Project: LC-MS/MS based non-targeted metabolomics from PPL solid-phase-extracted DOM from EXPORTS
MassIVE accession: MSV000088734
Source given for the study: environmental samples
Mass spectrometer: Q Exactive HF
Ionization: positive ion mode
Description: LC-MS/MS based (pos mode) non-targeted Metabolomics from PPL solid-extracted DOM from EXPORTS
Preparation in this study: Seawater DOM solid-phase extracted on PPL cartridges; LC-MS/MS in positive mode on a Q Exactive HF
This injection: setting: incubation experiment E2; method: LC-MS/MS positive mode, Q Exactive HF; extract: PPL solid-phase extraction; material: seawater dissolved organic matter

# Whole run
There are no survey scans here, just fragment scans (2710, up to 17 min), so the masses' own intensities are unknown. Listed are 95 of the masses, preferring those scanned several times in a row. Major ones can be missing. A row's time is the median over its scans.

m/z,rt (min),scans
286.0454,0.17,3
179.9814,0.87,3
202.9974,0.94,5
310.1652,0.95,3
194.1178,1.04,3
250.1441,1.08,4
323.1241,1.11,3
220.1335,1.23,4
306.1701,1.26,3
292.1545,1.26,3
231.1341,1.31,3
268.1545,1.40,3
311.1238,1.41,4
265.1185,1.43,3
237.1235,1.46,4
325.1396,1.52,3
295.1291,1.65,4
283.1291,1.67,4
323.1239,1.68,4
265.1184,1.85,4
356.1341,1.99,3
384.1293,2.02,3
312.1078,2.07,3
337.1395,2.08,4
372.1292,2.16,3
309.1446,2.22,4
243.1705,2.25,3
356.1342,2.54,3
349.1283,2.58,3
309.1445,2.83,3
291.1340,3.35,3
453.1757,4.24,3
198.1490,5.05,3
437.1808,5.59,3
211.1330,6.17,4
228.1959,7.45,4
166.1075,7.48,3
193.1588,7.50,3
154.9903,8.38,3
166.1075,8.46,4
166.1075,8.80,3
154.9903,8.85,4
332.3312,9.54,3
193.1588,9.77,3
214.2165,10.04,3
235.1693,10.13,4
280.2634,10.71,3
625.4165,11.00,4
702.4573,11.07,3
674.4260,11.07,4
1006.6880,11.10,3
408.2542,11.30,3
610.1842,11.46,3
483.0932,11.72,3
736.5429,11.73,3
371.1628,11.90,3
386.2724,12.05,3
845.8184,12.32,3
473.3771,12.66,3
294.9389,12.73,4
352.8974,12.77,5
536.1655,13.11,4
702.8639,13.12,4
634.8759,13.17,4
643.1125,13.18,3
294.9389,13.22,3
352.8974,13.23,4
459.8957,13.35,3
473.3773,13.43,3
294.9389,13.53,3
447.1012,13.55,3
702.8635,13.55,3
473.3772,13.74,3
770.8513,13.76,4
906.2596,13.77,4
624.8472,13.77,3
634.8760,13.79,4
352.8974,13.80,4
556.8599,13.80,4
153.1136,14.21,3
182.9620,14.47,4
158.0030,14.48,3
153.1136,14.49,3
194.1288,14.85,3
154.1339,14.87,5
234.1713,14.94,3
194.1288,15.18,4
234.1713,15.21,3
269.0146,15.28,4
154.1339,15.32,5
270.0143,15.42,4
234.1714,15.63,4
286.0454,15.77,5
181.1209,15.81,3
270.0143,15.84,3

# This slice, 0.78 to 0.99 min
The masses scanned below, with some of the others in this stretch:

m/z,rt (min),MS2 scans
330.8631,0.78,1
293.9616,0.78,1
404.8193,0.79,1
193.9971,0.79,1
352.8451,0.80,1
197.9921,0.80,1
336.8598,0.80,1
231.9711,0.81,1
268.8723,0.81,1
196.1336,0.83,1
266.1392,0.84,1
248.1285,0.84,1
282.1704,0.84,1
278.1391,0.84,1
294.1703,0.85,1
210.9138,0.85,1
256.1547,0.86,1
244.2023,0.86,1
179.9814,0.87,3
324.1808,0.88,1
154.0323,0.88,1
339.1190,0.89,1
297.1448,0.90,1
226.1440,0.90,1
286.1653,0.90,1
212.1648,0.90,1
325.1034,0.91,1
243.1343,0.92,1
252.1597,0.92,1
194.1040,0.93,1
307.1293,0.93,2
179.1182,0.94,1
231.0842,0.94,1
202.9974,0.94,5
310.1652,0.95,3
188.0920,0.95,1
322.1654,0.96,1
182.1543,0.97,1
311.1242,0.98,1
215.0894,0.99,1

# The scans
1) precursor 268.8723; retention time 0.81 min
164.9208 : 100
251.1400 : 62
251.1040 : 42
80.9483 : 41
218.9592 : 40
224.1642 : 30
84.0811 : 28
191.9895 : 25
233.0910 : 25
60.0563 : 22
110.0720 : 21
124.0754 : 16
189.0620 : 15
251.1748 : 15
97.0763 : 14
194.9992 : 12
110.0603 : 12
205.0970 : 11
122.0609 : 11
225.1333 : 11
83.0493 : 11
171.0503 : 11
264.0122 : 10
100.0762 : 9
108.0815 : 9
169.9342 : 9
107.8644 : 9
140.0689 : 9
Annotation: Likely inorganic or metal-containing ion. A better scan would help confirm this.

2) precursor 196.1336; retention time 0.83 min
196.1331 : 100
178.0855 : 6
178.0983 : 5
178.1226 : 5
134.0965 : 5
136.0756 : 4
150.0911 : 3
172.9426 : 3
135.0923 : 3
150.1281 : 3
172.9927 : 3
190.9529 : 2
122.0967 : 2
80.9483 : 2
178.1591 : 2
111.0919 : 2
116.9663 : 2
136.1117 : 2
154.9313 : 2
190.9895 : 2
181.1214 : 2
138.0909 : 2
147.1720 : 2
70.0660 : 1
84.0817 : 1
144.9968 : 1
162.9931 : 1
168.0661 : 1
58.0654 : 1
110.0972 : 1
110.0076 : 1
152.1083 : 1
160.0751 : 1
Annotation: Tentative composition C11H18NO2+.

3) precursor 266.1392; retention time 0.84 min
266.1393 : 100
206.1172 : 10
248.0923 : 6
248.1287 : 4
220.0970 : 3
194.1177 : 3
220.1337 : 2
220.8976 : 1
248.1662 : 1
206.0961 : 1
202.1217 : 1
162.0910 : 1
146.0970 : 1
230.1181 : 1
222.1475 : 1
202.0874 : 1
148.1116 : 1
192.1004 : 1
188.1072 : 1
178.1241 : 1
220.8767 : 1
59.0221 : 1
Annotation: Ion formula C14H20NO4+; adduct and structure open. A better scan would help confirm this.

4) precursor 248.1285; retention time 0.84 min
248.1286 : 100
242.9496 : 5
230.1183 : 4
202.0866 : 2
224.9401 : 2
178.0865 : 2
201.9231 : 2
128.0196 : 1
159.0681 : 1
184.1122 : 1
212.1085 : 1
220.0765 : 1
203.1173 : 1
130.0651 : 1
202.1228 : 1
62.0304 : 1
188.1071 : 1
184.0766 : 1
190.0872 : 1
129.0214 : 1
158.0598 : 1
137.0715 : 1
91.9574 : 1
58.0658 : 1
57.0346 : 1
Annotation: Tentative composition C14H18NO3+. A better scan would help confirm this.
Peaks:
  57.0346 C3H5O+
  58.0658 C3H8N+
  130.0651 C9H8N+
  158.0598 C10H8NO+ (C4H10O2 lost)
  159.0681 C10H9NO+•
  178.0865 C10H12NO2+ (C4H6O lost)
  184.0766 C12H10NO+
  184.1122 C13H14N+ (CH2O2 + H2O lost)
  188.1071 C12H14NO+ (C2H4O2 lost)
  190.0872 C11H12NO2+ (C3H6O lost)
  202.0866 C12H12NO2+ (C2H6O lost)
  202.1228 C13H16NO+ (CH2O2 lost)
  212.1085 C14H14NO+ (2 H2O lost)
  230.1183 C14H16NO2+ (H2O lost)
  248.1286 C14H18NO3+ (precursor)

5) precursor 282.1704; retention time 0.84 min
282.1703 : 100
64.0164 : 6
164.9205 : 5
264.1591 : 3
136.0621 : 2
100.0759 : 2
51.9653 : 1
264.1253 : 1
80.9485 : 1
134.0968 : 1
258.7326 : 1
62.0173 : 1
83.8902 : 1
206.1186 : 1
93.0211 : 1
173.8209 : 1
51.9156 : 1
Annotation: Ion C15H24NO4+, likely [M+H]+ of C15H23NO4; structure open.

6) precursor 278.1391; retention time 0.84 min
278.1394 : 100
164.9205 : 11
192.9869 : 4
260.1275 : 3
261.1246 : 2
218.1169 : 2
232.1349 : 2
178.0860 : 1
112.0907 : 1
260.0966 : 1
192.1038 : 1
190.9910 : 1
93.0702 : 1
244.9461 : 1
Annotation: Tentative composition C15H20NO4+.

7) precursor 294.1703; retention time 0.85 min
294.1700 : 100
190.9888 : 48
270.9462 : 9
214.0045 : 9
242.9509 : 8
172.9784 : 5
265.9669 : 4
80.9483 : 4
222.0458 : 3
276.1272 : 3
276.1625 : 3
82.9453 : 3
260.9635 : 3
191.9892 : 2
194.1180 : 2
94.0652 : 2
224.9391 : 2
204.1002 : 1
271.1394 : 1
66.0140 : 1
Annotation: Tentative composition C16H24NO4+. This spectrum alone may not be enough to confirm it.

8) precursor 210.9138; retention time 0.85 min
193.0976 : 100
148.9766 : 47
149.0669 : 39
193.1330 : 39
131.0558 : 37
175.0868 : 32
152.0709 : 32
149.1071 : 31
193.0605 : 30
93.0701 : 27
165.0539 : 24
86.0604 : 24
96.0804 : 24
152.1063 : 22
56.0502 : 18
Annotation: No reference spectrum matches. No confident formula.

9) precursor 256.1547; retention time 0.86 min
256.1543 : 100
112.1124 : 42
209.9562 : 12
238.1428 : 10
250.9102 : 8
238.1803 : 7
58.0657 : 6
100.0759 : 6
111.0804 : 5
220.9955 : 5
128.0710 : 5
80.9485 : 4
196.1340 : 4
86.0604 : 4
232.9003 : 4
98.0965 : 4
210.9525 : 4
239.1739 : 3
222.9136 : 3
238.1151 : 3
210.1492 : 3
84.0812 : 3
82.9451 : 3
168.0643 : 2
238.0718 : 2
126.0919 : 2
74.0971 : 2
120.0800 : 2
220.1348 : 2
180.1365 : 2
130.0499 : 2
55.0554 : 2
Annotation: Tentative composition C13H22NO4+.
Peaks:
  58.0657 C3H8N+
  74.0971 C4H12N+
  84.0812 C5H10N+
  86.0604 C4H8NO+
  98.0965 C6H12N+
  100.0759 C5H10NO+
  111.0804 C7H11O+
  112.1124 C7H14N+
  126.0919 C7H12NO+
  128.0710 C6H10NO2+
  130.0499 C5H8NO3+
  196.1340 C11H18NO2+ (C2H4O2 lost)
  210.1492 C12H20NO2+ (CH2O2 lost)
  220.1348 C13H18NO2+ (2 H2O lost)
  256.1543 C13H22NO4+ (precursor)

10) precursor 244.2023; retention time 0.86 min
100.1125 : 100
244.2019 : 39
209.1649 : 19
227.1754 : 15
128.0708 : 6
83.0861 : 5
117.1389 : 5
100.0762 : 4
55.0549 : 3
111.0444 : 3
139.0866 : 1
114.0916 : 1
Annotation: [M+H]+ of C12H25N3O2; best candidate, uncertain: N'-(6-aminohexyl)hexanediamide, NCCCCCCNC(=O)CCCCC(N)=O.
Peaks:
  83.0861 C6H11+
  100.1125 C6H14N+
  117.1389 C6H17N2+
  128.0708 C6H10NO2+
  209.1649 C12H21N2O+ (H2O + NH3 lost)
  227.1754 C12H23N2O2+ (NH3 lost)
  244.2019 C12H26N3O2+ (precursor)
Ranked candidates for C12H25N3O2 [M+H]+:
  N'-(6-aminohexyl)hexanediamide, NCCCCCCNC(=O)CCCCC(N)=O, p=0.52
  something else, p=0.48

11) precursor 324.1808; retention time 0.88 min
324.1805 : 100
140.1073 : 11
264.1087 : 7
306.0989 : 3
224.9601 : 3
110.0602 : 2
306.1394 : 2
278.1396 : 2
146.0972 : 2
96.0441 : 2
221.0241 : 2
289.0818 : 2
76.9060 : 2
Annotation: Tentative composition C17H26NO5+.

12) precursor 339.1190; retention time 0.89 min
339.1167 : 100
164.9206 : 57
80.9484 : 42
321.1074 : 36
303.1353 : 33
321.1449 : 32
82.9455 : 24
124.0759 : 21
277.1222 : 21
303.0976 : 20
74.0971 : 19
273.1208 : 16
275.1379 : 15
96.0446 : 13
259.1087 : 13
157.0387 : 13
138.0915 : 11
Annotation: Tentative composition C15H19N2O7+. A better scan would help confirm this.

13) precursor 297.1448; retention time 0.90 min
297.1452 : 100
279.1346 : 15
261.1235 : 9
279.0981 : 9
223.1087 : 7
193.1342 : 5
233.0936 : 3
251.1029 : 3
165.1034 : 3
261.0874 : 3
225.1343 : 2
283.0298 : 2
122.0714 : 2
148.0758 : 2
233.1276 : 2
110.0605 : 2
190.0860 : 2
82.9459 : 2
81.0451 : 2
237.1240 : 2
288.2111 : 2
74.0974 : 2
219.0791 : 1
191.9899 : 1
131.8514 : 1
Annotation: Ion C14H21N2O5+, likely [M+H]+ of C14H20N2O5; structure open. A better scan would help confirm this.
Peaks:
  74.0974 C4H12N+
  81.0451 C4H5N2+
  110.0605 C6H8NO+
  148.0758 C9H10NO+
  165.1034 C9H13N2O+
  190.0860 C11H12NO2+
  193.1342 C11H17N2O+
  223.1087 C11H15N2O3+ (C3H6O2 lost)
  233.0936 C12H13N2O3+
  237.1240 C12H17N2O3+ (C2H4O2 lost)
  251.1029 C12H15N2O4+ (C2H6O lost)
  261.1235 C14H17N2O3+ (2 H2O lost)
  279.1346 C14H19N2O4+ (H2O lost)
  297.1452 C14H21N2O5+ (precursor)

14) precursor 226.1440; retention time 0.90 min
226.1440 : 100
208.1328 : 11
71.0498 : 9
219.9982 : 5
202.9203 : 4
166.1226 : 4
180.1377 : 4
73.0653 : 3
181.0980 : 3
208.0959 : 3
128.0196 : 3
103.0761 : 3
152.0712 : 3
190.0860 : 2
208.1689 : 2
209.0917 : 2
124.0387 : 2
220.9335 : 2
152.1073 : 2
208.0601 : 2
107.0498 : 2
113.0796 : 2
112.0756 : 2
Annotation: Ion C12H20NO3+, likely [M+H]+ of C12H19NO3; structure open.

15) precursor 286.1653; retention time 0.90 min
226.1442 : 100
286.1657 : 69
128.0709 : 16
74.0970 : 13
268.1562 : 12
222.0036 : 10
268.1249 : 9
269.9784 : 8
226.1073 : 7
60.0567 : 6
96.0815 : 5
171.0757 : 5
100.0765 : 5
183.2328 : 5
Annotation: Tentative composition C14H24NO5+.
Peaks:
  74.0970 C4H12N+
  96.0815 C6H10N+
  100.0765 C5H10NO+
  128.0709 C6H10NO2+
  226.1073 C11H16NO4+ (C3H8O lost)
  226.1442 C12H20NO3+ (C2H4O2 lost)
  286.1657 C14H24NO5+ (precursor)

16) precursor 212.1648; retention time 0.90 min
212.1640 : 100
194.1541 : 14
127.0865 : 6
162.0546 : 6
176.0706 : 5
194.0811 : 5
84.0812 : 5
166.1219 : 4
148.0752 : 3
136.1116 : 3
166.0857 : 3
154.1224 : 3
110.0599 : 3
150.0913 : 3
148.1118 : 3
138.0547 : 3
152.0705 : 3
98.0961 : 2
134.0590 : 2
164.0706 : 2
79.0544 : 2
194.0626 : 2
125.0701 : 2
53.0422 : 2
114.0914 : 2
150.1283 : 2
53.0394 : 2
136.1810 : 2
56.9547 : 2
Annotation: Ion formula C12H22NO2+; adduct and structure open. Possibly formed in the source.

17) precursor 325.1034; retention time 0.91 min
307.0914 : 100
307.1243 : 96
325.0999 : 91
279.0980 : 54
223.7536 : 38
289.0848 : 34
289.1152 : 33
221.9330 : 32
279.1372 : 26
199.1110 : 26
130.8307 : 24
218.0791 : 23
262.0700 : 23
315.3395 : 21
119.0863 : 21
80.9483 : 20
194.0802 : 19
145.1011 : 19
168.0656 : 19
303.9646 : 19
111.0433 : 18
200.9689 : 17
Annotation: Ion formula C14H17N2O7+; adduct and structure open. A better scan would help confirm this.

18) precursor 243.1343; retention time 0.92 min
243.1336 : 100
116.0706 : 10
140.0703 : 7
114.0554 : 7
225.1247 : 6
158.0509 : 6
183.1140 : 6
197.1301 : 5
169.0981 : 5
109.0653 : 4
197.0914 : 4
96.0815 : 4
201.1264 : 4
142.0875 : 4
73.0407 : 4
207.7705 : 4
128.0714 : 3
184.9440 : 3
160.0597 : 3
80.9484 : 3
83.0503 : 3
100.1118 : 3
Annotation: Tentative composition C11H19N2O4+.
Peaks:
  73.0407 C2H5N2O+
  83.0503 C5H7O+
  96.0815 C6H10N+
  100.1118 C6H14N+
  109.0653 C7H9O+
  114.0554 C5H8NO2+
  116.0706 C5H10NO2+
  128.0714 C6H10NO2+
  140.0703 C7H10NO2+
  142.0875 C7H12NO2+
  169.0981 C8H13N2O2+ (C3H6O2 lost)
  183.1140 C9H15N2O2+ (C2H4O2 lost)
  197.1301 C10H17N2O2+ (CH2O2 lost)
  225.1247 C11H17N2O3+ (H2O lost)
  243.1336 C11H19N2O4+ (precursor)

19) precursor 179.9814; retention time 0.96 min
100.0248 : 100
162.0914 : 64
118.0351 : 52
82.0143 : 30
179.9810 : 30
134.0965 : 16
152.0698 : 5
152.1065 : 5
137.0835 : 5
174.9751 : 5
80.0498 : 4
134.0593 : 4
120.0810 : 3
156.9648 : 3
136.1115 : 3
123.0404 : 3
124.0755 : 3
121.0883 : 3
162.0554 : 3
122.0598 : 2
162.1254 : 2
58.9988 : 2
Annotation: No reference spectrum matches. No confident formula. Precursor loses SO3 to 100.0248.

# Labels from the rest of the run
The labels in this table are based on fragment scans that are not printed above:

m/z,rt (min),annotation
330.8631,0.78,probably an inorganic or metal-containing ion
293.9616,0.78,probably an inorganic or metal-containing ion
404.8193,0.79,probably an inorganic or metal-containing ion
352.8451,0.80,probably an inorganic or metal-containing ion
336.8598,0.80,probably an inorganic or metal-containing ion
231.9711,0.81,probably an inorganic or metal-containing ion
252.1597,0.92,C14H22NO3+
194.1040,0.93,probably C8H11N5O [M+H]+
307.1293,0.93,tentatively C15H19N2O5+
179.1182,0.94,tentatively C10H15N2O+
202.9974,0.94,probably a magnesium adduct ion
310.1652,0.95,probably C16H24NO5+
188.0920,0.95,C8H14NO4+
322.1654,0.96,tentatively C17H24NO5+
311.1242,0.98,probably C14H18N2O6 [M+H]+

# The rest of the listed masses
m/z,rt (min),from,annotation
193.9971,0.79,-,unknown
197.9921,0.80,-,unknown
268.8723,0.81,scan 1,probably an inorganic or metal-containing ion
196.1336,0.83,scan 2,tentatively C11H18NO2+
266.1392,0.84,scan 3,probably C14H20NO4+
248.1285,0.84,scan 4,tentatively C14H18NO3+
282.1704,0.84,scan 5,probably C15H23NO4 [M+H]+
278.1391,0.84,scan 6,tentatively C15H20NO4+
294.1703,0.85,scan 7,tentatively C16H24NO4+
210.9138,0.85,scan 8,unknown
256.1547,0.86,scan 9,tentatively C13H22NO4+
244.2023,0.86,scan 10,"tentatively N'-(6-aminohexyl)hexanediamide, C12H25N3O2 [M+H]+, usually a lab contaminant"
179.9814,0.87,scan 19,unknown
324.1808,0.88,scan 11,tentatively C17H26NO5+
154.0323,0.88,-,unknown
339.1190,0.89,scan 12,tentatively C15H19N2O7+
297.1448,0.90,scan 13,probably C14H20N2O5 [M+H]+
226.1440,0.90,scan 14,probably C12H19NO3 [M+H]+
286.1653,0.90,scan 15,tentatively C14H24NO5+
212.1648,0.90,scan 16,probably C12H22NO2+
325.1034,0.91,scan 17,probably C14H17N2O7+
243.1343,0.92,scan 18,tentatively C11H19N2O4+
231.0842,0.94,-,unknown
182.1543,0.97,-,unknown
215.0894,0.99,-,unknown